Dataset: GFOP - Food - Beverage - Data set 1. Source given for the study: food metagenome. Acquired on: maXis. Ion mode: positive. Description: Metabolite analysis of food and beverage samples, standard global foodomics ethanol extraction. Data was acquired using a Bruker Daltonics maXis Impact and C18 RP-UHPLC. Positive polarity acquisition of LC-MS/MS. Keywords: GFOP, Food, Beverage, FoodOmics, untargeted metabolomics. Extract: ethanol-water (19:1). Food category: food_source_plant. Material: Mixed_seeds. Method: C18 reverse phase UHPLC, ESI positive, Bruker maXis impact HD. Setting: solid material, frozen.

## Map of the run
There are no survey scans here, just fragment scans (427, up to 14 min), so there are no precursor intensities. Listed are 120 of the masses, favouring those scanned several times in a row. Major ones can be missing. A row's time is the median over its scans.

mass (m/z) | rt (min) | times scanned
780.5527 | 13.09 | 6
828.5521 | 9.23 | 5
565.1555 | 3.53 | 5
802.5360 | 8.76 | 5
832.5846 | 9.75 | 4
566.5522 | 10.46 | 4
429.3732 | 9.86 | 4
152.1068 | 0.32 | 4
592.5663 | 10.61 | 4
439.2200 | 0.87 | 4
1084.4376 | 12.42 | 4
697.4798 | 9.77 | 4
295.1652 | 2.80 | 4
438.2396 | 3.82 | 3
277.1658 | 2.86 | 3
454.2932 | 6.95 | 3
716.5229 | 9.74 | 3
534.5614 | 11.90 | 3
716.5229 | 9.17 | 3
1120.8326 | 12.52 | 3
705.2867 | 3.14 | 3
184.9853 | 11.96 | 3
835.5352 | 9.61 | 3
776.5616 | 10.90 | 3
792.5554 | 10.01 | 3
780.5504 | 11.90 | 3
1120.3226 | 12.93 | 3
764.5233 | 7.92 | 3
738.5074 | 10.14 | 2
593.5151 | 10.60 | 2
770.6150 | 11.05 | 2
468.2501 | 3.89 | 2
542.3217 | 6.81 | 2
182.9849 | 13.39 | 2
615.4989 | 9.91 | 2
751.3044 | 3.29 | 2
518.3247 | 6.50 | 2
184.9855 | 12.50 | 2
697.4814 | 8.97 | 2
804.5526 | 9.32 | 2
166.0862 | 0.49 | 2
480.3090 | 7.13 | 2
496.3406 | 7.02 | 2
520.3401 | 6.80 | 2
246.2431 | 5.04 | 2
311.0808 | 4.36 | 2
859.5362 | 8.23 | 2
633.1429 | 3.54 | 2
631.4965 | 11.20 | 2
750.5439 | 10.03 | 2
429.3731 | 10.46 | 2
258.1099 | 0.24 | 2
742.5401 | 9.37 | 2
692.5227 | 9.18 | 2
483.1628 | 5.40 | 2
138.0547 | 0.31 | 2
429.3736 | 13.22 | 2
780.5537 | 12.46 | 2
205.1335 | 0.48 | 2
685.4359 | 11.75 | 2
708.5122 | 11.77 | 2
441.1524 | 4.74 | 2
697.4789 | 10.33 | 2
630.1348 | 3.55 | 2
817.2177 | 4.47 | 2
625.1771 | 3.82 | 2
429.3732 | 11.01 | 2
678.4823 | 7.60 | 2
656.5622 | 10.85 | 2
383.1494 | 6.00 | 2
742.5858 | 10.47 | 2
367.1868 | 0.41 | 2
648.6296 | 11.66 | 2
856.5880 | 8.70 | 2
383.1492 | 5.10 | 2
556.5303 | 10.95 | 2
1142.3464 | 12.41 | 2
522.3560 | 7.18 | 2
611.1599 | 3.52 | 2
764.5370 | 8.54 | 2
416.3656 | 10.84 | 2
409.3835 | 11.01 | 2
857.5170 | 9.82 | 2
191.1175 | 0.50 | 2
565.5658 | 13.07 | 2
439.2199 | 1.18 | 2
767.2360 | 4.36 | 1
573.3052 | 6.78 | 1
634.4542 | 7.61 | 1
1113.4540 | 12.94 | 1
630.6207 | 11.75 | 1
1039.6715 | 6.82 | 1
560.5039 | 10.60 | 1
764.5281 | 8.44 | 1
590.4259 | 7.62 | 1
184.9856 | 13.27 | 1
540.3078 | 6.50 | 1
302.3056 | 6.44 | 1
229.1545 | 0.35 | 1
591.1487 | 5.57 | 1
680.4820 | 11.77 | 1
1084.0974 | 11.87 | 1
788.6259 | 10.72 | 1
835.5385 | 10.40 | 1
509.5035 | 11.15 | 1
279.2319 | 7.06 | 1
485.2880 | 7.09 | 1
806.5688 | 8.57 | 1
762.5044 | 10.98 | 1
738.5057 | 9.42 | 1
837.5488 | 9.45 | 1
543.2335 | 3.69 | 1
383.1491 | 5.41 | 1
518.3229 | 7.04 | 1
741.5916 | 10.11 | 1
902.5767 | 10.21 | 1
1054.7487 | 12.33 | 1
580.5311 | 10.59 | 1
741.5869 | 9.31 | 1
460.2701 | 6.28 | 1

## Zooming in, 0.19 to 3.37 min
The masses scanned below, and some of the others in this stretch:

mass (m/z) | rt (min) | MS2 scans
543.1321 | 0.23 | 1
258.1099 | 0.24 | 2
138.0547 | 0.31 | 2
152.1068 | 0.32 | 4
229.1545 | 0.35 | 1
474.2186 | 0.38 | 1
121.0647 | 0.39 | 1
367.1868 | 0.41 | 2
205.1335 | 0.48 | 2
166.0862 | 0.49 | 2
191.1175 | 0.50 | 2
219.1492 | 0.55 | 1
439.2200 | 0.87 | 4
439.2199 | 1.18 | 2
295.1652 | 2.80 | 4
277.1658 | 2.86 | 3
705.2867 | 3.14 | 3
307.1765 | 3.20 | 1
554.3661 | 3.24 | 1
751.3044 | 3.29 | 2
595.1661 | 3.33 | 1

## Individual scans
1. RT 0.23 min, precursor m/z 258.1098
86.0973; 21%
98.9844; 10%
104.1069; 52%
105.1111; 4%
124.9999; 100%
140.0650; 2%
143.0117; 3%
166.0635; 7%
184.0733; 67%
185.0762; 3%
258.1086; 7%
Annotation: Level 2: Glycero-3-phosphocholine | C8H20NO6P | [M+H]+ | O=P([O-])(OCC[N+](C)(C)C)OCC(O)CO.
Peaks:
m/z 258.1086 precursor
m/z 166.0635 C5H13NO3P+ (*P(=O)([O-])OCC[N+](C)(C)C)
m/z 124.9999 C2H6O4P+ loss of C6H15NO2
m/z 104.1069 C5H14NO+ choline
m/z 98.9844 H4O4P+ loss of C8H17NO2
m/z 86.0973 C5H12N+ loss of C3H9O6P

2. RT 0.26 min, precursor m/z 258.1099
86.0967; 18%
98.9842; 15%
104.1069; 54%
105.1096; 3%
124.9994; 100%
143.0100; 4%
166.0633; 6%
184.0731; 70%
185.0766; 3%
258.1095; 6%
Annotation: Neutral formula C8H20NO6P ([M+H]+); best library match Glycero-3-phosphocholine, SMILES C[N+](C)(C)CCOP(=O)([O-])OCC(O)CO.
Peaks:
m/z 258.1095 precursor
m/z 166.0633 C5H13NO3P+ (*P(=O)([O-])OCC[N+](C)(C)C)
m/z 124.9994 C2H6O4P+ loss of C6H15NO2
m/z 104.1069 C5H14NO+ choline
m/z 98.9842 H4O4P+ loss of C8H17NO2
m/z 86.0967 C5H12N+ loss of C3H9O6P

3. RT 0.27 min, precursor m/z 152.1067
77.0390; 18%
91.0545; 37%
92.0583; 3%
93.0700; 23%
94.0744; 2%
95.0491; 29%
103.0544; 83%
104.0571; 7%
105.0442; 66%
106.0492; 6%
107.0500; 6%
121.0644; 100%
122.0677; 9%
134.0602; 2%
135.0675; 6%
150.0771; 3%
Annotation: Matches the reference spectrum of N-Methyltyramine. Formula C9H13NO, ion [M+H]+, structure CNCCc1ccc(O)cc1. (Benzenoids / Benzene and substituted derivatives).
Peaks:
m/z 121.0644 C8H9O+ loss of CH5N
m/z 103.0544 C8H7+
m/z 95.0491 C6H7O+ (*c1ccc(O)cc1)
m/z 93.0700 C7H9+ loss of C2H5NO
m/z 91.0545 C7H7+ benzyl/tropylium
m/z 77.0390 C6H5+ phenyl

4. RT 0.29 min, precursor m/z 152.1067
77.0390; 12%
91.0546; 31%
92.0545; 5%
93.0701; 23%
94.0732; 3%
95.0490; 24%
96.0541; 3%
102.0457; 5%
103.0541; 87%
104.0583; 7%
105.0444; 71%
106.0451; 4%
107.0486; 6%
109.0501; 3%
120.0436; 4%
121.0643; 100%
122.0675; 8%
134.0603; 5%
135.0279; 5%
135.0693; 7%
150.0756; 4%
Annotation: Putatively N-Methyltyramine (C9H13NO, [M+H]+): CNCCc1ccc(O)cc1.
Peaks:
m/z 121.0643 C8H9O+ loss of CH5N
m/z 103.0541 C8H7+
m/z 95.0490 C6H7O+ (*c1ccc(O)cc1)
m/z 93.0701 C7H9+ loss of C2H5NO
m/z 91.0546 C7H7+ benzyl/tropylium
m/z 77.0390 C6H5+ phenyl

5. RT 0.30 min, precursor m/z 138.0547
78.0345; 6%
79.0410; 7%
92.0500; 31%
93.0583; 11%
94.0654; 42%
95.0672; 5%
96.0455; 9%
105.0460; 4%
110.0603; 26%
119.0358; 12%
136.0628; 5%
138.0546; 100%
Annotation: Composition C7H8NO2+; not identified further. (p = 1.00). Likely class: Pyridines and derivatives.
Peaks:
m/z 138.0546 precursor
m/z 119.0358 C7H5NO+•
m/z 110.0603 C6H8NO+ loss of CO
m/z 94.0654 C6H8N+ loss of CO2
m/z 92.0500 C6H6N+ loss of CH2O2
m/z 79.0410 C5H5N+•
m/z 78.0345 C5H4N+ loss of C2H4O2

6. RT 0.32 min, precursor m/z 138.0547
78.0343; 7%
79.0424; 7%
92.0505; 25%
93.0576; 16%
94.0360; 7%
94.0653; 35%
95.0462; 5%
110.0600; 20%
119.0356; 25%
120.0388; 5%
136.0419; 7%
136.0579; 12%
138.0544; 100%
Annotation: Composition C7H8NO2+; not identified further. (p = 1.00). Likely class: Pyridines and derivatives.
Peaks:
m/z 138.0544 precursor
m/z 119.0356 C7H5NO+•
m/z 110.0600 C6H8NO+ loss of CO
m/z 94.0653 C6H8N+ loss of CO2
m/z 93.0576 C6H7N+•
m/z 79.0424 C5H5N+•
m/z 78.0343 C5H4N+ loss of C2H4O2

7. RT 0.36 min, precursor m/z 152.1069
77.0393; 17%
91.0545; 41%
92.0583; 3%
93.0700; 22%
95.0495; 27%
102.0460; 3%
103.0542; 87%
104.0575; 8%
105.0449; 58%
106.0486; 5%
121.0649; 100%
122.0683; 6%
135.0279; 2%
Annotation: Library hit: N-Methyltyramine; C9H13NO; [M+H]+; c1cc(CCNC)ccc1O.
Peaks:
m/z 121.0649 C8H9O+ loss of CH5N
m/z 103.0542 C8H7+
m/z 95.0495 C6H7O+ (*c1ccc(O)cc1)
m/z 93.0700 C7H9+ loss of C2H5NO
m/z 91.0545 C7H7+ benzyl/tropylium
m/z 77.0393 C6H5+ phenyl

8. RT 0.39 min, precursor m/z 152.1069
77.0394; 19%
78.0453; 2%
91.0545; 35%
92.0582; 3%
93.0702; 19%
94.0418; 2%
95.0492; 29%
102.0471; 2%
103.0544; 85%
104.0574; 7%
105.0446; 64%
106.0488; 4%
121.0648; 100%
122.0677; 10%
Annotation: [M+H]+ of N-Methyltyramine (C9H13NO); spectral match. CNCCc1ccc(O)cc1.
Peaks:
m/z 121.0648 C8H9O+ loss of CH5N
m/z 103.0544 C8H7+
m/z 95.0492 C6H7O+ (*c1ccc(O)cc1)
m/z 93.0702 C7H9+ loss of C2H5NO
m/z 91.0545 C7H7+ benzyl/tropylium
m/z 77.0394 C6H5+ phenyl

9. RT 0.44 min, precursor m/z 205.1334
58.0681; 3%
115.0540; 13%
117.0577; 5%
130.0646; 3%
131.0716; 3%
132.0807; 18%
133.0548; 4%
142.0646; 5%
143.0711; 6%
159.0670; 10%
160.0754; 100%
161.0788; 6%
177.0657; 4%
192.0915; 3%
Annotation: Level 3: C12H16N2O | [M+H]+ | Bufotenine or isomer | CN(C)CCc1c[nH]c2ccc(O)cc12 Alternative with the same formula: Psilocin (CN(C)CCc1c[nH]c2cccc(O)c12).
Peaks:
m/z 160.0754 C10H10NO+ loss of C2H7N
m/z 142.0646 C10H8N+
m/z 132.0807 C9H10N+ loss of C3H7NO
m/z 115.0540 C9H7+ loss of C3H10N2O

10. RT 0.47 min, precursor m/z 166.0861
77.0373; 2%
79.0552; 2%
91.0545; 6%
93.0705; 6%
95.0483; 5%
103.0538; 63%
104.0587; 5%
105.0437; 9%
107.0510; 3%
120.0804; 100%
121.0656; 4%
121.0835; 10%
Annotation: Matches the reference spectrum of Phenylalanine. Formula C9H11NO2, ion [M+H]+, structure NC(Cc1ccccc1)C(=O)O. Compound class: Organic acids and derivatives / Carboxylic acids and derivatives.
Peaks:
m/z 120.0804 C8H10N+ phenylalanine immonium
m/z 103.0538 C8H7+ loss of CH5NO2
m/z 95.0483 C6H7O+ loss of C3H5NO
m/z 93.0705 C7H9+ (*Cc1ccccc1)
m/z 91.0545 C7H7+ benzyl/tropylium
m/z 79.0552 C6H7+ (*c1ccccc1)

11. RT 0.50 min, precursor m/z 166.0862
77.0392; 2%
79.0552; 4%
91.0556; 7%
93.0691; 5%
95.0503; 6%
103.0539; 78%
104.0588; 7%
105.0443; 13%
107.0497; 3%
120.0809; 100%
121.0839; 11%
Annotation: [M+H]+, C9H11NO2, NC(Cc1ccccc1)C(=O)O, Phenylalanine [level 2].
Peaks:
m/z 120.0809 C8H10N+ phenylalanine immonium
m/z 103.0539 C8H7+ loss of CH5NO2
m/z 93.0691 C7H9+ (*Cc1ccccc1)

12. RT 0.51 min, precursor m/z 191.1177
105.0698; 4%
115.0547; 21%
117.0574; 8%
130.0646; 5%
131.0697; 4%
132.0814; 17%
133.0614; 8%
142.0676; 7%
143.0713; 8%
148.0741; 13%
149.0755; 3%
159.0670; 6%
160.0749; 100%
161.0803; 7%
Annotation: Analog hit: N-Methyltryptamine | CNCCc1c[nH]c2ccccc12 | [M+H]+ | delta +15.9949 | +O. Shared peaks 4, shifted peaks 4. So [M+H]+ of C11H14N2O. Probably an extra oxygen (hydroxylated or oxidized form); the site is not known. The formula is firmer than the structure.
Peaks:
m/z 160.0749 C10H10NO+ loss of CH5N
m/z 132.0814 C9H10N+ loss of C2H5NO
m/z 130.0646 C9H8N+ loss of C2H7NO
m/z 115.0547 C9H7+ loss of C2H8N2O
m/z 105.0698 C8H9+ loss of C3H6N2O

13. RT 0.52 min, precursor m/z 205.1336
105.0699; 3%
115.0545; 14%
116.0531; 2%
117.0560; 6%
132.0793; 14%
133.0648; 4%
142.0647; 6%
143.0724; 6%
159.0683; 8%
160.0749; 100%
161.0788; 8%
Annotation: C12H17N2O+; most likely C12H16N2O as [M+H]+. No structure assigned. (p = 1.00). Likely class: Indoles and derivatives.
Peaks:
m/z 160.0749 C10H10NO+ loss of C2H7N
m/z 142.0647 C10H8N+
m/z 115.0545 C9H7+ loss of C3H10N2O
Structure candidates for C12H16N2O [M+H]+, most likely first:
Psilocin, CN(C)CCc1c[nH]c2cccc(O)c12 (0.18)
Bufotenine, CN(C)CCc1c[nH]c2ccc(O)cc12 (0.08)
other (0.74)

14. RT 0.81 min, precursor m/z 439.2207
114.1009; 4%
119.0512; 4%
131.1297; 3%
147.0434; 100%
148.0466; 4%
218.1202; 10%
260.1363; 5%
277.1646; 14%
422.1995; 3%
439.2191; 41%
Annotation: C20H31N4O7+; most likely C20H30N4O7 as [M+H]+. No structure assigned. (p = 0.96).
Peaks:
m/z 439.2191 precursor
m/z 147.0434 C9H7O2+
Structure candidates for C20H30N4O7 [M+H]+, most likely first:
N=C(N)NCCCCNC(=O)C=Cc1ccc(OC2OC(CO)C(O)C(O)C2O)cc1 (in silico) (0.20)
other (0.80)

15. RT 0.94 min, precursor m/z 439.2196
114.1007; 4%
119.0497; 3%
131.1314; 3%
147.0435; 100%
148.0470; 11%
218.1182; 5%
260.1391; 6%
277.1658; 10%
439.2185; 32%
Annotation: C20H31N4O7+; most likely C20H30N4O7 as [M+H]+. No structure assigned. (p = 0.97). Likely class: Organooxygen compounds.
Peaks:
m/z 439.2185 precursor
m/z 277.1658 C14H21N4O2+ loss of C6H10O5
m/z 260.1391 C14H18N3O2+ loss of C6H13NO5
m/z 218.1182 C13H16NO2+
m/z 147.0435 C9H7O2+
Structure candidates for C20H30N4O7 [M+H]+, most likely first:
N=C(N)NCCCCNC(=O)C=Cc1ccc(OC2OC(CO)C(O)C(O)C2O)cc1 (in silico) (0.21)
other (0.79)

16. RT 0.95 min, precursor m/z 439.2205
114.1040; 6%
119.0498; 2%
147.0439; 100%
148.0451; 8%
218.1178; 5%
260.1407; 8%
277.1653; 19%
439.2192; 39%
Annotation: C20H31N4O7+; most likely C20H30N4O7 as [M+H]+. No structure assigned. (p = 0.98). Likely class: Organooxygen compounds.
Peaks:
m/z 439.2192 precursor
m/z 277.1653 C14H21N4O2+ loss of C6H10O5
m/z 218.1178 C13H16NO2+
m/z 147.0439 C9H7O2+
Structure candidates for C20H30N4O7 [M+H]+, most likely first:
N=C(N)NCCCCNC(=O)C=Cc1ccc(OC2OC(CO)C(O)C(O)C2O)cc1 (in silico) (0.21)
other (0.79)

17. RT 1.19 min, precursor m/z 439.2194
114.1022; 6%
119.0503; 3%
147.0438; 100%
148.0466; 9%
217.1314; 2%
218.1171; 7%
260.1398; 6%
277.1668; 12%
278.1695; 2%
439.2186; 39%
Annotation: C20H31N4O7+; most likely C20H30N4O7 as [M+H]+. No structure assigned. (p = 0.98). Likely class: Organooxygen compounds.
Peaks:
m/z 439.2186 precursor
m/z 277.1668 C14H21N4O2+ loss of C6H10O5
m/z 260.1398 C14H18N3O2+ loss of C6H13NO5
m/z 218.1171 C13H16NO2+
m/z 147.0438 C9H7O2+
m/z 114.1022 C5H12N3+
Structure candidates for C20H30N4O7 [M+H]+, most likely first:
N=C(N)NCCCCNC(=O)C=Cc1ccc(OC2OC(CO)C(O)C(O)C2O)cc1 (in silico) (0.21)
other (0.79)

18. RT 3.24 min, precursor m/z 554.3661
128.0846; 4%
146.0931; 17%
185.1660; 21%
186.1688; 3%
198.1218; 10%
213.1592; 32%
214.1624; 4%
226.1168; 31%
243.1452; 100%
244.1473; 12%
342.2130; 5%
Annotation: Best ion formula, uncertain: C26H48N7O6+. (p = 0.50).
Peaks:
m/z 342.2130 C15H28N5O4+
m/z 243.1452 C10H19N4O3+
m/z 213.1592 C11H21N2O2+
m/z 146.0931 C5H12N3O2+
Structure candidates for C26H47N7O6 [M+H]+, most likely first:
CCC(C)C(N)C(=O)NC(C(=O)NC(C(=O)N1CCCC1C(=O)NC(CCC(N)=O)C(N)=O)C(C)C)C(C)C (in silico) (0.11)
other (0.89)

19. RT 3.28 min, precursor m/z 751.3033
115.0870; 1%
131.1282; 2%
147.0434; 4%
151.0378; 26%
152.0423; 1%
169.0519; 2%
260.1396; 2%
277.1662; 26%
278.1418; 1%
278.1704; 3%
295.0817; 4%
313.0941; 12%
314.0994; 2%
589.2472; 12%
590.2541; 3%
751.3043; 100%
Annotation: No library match. Formula: undetermined. Mass differences fit C6H10O5 to 589.2472. Fragments with one fitting formula: 131.1282 C5H15N4+, 115.0870 C5H11N2O+.

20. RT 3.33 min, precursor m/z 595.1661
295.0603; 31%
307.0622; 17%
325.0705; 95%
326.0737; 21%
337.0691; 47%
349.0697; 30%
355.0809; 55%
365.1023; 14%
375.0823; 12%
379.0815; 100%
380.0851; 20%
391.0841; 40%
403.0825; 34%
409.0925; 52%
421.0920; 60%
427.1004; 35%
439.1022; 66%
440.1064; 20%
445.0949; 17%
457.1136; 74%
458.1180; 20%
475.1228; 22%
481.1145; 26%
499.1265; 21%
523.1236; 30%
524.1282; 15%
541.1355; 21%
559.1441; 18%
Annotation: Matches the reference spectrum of Vicenin 2. Formula C27H30O15, ion [M+H]+, structure C(O)C1OC(c2c(O)c(C3OC(CO)C(O)C(O)C3O)c(O)c3c(=O)cc(-c4ccc(O)cc4)oc23)C(O)C(O)C1O. Alternative with the same formula: 5,7-dihydroxy-3-(4-hydroxyphenyl)-6,8-bis[3,4,5-trihydroxy-6-(hydroxymethyl)oxan-2-yl]chromen-4-one (O=c1c(-c2ccc(O)cc2)coc2c(C3OC(CO)C(O)C(O)C3O)c(O)c(C3OC(CO)C(O)C(O)C3O)c(O)c12).
Peaks:
m/z 559.1441 C27H27O13+ loss of 2 H2O
m/z 541.1355 C27H25O12+ loss of 3 H2O
m/z 523.1236 C27H23O11+
m/z 481.1145 C25H21O10+
m/z 475.1228 C23H23O11+ loss of C4H8O4
m/z 457.1136 C23H21O10+ loss of C4H10O5
m/z 427.1004 C22H19O9+ loss of C5H12O6
m/z 365.1023 C21H17O6+
m/z 355.0809 C19H15O7+
m/z 337.0691 C19H13O6+
m/z 325.0705 C18H13O6+
m/z 295.0603 C17H11O5+

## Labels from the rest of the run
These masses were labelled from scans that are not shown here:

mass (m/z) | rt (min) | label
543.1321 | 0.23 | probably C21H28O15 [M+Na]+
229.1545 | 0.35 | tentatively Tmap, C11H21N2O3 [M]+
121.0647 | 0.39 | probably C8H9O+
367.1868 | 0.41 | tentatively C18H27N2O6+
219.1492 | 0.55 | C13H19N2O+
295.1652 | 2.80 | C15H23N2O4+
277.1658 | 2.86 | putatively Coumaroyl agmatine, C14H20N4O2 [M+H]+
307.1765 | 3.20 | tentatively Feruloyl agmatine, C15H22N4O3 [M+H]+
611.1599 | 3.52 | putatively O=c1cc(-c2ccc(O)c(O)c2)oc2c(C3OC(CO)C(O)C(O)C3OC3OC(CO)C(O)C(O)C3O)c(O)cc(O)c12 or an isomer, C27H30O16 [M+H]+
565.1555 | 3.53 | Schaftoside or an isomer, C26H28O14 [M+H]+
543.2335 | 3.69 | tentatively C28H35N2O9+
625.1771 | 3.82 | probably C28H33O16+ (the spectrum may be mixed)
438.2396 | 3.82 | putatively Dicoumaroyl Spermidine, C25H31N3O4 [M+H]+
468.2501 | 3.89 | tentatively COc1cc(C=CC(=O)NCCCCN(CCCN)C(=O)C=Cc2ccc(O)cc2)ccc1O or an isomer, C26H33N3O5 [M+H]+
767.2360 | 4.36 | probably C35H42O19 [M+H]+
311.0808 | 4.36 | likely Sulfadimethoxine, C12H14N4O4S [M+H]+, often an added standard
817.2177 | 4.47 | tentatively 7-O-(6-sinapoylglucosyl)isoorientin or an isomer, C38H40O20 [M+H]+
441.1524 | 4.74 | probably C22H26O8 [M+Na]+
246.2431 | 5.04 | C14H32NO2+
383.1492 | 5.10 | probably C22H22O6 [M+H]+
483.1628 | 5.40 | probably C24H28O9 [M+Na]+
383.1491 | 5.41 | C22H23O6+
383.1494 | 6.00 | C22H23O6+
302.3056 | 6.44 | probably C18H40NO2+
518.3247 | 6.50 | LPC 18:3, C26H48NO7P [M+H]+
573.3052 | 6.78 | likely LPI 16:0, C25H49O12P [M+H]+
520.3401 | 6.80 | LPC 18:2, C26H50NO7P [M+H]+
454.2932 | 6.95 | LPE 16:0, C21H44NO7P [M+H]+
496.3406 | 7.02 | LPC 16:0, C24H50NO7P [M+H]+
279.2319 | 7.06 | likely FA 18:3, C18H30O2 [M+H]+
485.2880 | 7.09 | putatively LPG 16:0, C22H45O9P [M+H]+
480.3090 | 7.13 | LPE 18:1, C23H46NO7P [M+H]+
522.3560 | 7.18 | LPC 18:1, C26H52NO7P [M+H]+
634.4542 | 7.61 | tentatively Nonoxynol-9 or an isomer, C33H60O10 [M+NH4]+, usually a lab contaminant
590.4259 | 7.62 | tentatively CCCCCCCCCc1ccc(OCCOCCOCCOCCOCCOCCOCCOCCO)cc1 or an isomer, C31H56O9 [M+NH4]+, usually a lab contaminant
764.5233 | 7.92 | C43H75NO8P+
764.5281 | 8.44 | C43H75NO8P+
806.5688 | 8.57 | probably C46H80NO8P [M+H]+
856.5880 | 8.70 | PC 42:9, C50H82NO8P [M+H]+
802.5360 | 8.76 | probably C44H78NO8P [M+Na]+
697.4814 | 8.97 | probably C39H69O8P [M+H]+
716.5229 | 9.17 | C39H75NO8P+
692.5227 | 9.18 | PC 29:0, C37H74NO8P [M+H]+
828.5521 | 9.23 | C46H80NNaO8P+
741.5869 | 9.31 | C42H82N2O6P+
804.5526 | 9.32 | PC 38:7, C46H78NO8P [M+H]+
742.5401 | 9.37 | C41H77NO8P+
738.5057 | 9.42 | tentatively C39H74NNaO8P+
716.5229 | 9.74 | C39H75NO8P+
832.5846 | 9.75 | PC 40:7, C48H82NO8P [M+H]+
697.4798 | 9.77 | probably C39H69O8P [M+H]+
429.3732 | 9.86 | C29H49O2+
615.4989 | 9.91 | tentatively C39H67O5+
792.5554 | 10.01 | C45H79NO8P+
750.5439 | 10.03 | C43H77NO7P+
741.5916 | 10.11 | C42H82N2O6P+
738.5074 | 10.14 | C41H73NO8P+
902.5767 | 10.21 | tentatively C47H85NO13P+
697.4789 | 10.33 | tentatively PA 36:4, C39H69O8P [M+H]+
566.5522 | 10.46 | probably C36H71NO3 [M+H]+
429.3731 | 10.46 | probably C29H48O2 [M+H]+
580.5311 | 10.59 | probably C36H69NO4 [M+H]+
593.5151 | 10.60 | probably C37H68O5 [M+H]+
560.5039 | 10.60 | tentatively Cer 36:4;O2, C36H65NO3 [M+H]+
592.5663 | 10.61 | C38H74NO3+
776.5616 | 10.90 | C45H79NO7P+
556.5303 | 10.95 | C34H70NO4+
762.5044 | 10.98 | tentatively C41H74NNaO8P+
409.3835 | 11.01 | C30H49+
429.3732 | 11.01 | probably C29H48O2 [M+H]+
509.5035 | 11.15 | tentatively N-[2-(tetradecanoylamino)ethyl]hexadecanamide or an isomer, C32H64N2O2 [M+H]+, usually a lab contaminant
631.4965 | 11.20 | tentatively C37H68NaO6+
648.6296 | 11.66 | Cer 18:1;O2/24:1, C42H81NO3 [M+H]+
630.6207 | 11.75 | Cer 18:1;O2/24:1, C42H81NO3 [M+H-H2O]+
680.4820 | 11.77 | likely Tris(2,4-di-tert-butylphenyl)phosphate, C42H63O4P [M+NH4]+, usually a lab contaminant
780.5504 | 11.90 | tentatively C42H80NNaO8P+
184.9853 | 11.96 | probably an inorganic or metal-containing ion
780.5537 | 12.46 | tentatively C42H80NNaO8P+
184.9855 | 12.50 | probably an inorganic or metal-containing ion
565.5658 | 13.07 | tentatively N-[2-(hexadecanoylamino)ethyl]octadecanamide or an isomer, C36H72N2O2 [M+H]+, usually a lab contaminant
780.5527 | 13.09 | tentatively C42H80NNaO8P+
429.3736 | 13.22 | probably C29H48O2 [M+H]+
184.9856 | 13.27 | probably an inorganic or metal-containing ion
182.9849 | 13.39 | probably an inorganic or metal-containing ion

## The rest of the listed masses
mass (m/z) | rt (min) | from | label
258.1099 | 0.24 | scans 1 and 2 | putatively Glycero-3-phosphocholine, C8H20NO6P [M+H]+
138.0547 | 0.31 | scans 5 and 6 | C7H8NO2+
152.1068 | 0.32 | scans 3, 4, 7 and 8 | putatively N-Methyltyramine, C9H13NO [M+H]+
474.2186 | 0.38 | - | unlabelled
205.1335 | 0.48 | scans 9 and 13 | tentatively Bufotenine or an isomer, C12H16N2O [M+H]+
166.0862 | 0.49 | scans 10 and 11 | putatively Phenylalanine, C9H11NO2 [M+H]+
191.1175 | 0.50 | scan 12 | probably C11H14N2O [M+H]+
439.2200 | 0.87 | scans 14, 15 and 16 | probably C20H30N4O7 [M+H]+
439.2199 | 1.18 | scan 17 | probably C20H30N4O7 [M+H]+
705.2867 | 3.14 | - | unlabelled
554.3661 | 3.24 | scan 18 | tentatively C26H48N7O6+
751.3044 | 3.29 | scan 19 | unlabelled
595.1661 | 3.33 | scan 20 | putatively Vicenin 2 or an isomer, C27H30O15 [M+H]+
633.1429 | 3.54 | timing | probably [M+Na]+ of the molecule that gives 611.1599 (C27H30O16)
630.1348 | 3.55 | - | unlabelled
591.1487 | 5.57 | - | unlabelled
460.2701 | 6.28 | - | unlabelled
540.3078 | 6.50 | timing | probably [M+Na]+ of the molecule that gives 518.3247 (LPC 18:3)
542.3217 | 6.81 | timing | probably [M+Na]+ of the molecule that gives 520.3401 (LPC 18:2)
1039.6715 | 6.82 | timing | probably [2M+H]+ of the molecule that gives 520.3401 (LPC 18:2)
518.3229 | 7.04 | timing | probably [M+Na]+ of the molecule that gives 496.3406 (LPC 16:0)
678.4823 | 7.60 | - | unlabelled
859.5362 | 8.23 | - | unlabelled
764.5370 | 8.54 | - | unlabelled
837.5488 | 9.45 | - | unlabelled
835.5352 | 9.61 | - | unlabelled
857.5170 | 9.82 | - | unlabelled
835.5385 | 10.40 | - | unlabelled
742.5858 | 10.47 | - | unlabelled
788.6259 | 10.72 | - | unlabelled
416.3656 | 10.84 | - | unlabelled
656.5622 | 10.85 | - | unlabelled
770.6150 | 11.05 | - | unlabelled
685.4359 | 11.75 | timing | probably [M+Na]+ of the molecule that gives 680.4820 (likely Tris(2,4-di-tert-butylphenyl)phosphate), usually a lab contaminant
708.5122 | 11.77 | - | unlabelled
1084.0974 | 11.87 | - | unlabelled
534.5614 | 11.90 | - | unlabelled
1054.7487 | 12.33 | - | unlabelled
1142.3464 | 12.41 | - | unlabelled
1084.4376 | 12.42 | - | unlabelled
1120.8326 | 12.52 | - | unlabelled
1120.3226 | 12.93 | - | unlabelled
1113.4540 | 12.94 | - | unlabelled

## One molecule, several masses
- At 3.52 min, 2 masses probably come from one molecule, putatively O=c1cc(-c2ccc(O)c(O)c2)oc2c(C3OC(CO)C(O)C(O)C3OC3OC(CO)C(O)C(O)C3O)c(O)cc(O)c12 or an isomer (C27H30O16): 611.1599 [M+H]+ and 633.1429 [M+Na]+.
- At 6.50 min, 2 masses probably come from one molecule, LPC 18:3 (C26H48NO7P): 518.3247 [M+H]+ and 540.3078 [M+Na]+.
- At 6.80 min, 3 masses probably come from one molecule, LPC 18:2 (C26H50NO7P): 520.3401 [M+H]+, 542.3217 [M+Na]+ and 1039.6715 [2M+H]+.
- At 7.02 min, 2 masses probably come from one molecule, LPC 16:0 (C24H50NO7P): 496.3406 [M+H]+ and 518.3229 [M+Na]+.
- At 11.77 min, 2 masses probably come from one molecule, likely Tris(2,4-di-tert-butylphenyl)phosphate (C42H63O4P), usually a lab contaminant: 680.4820 [M+NH4]+ and 685.4359 [M+Na]+.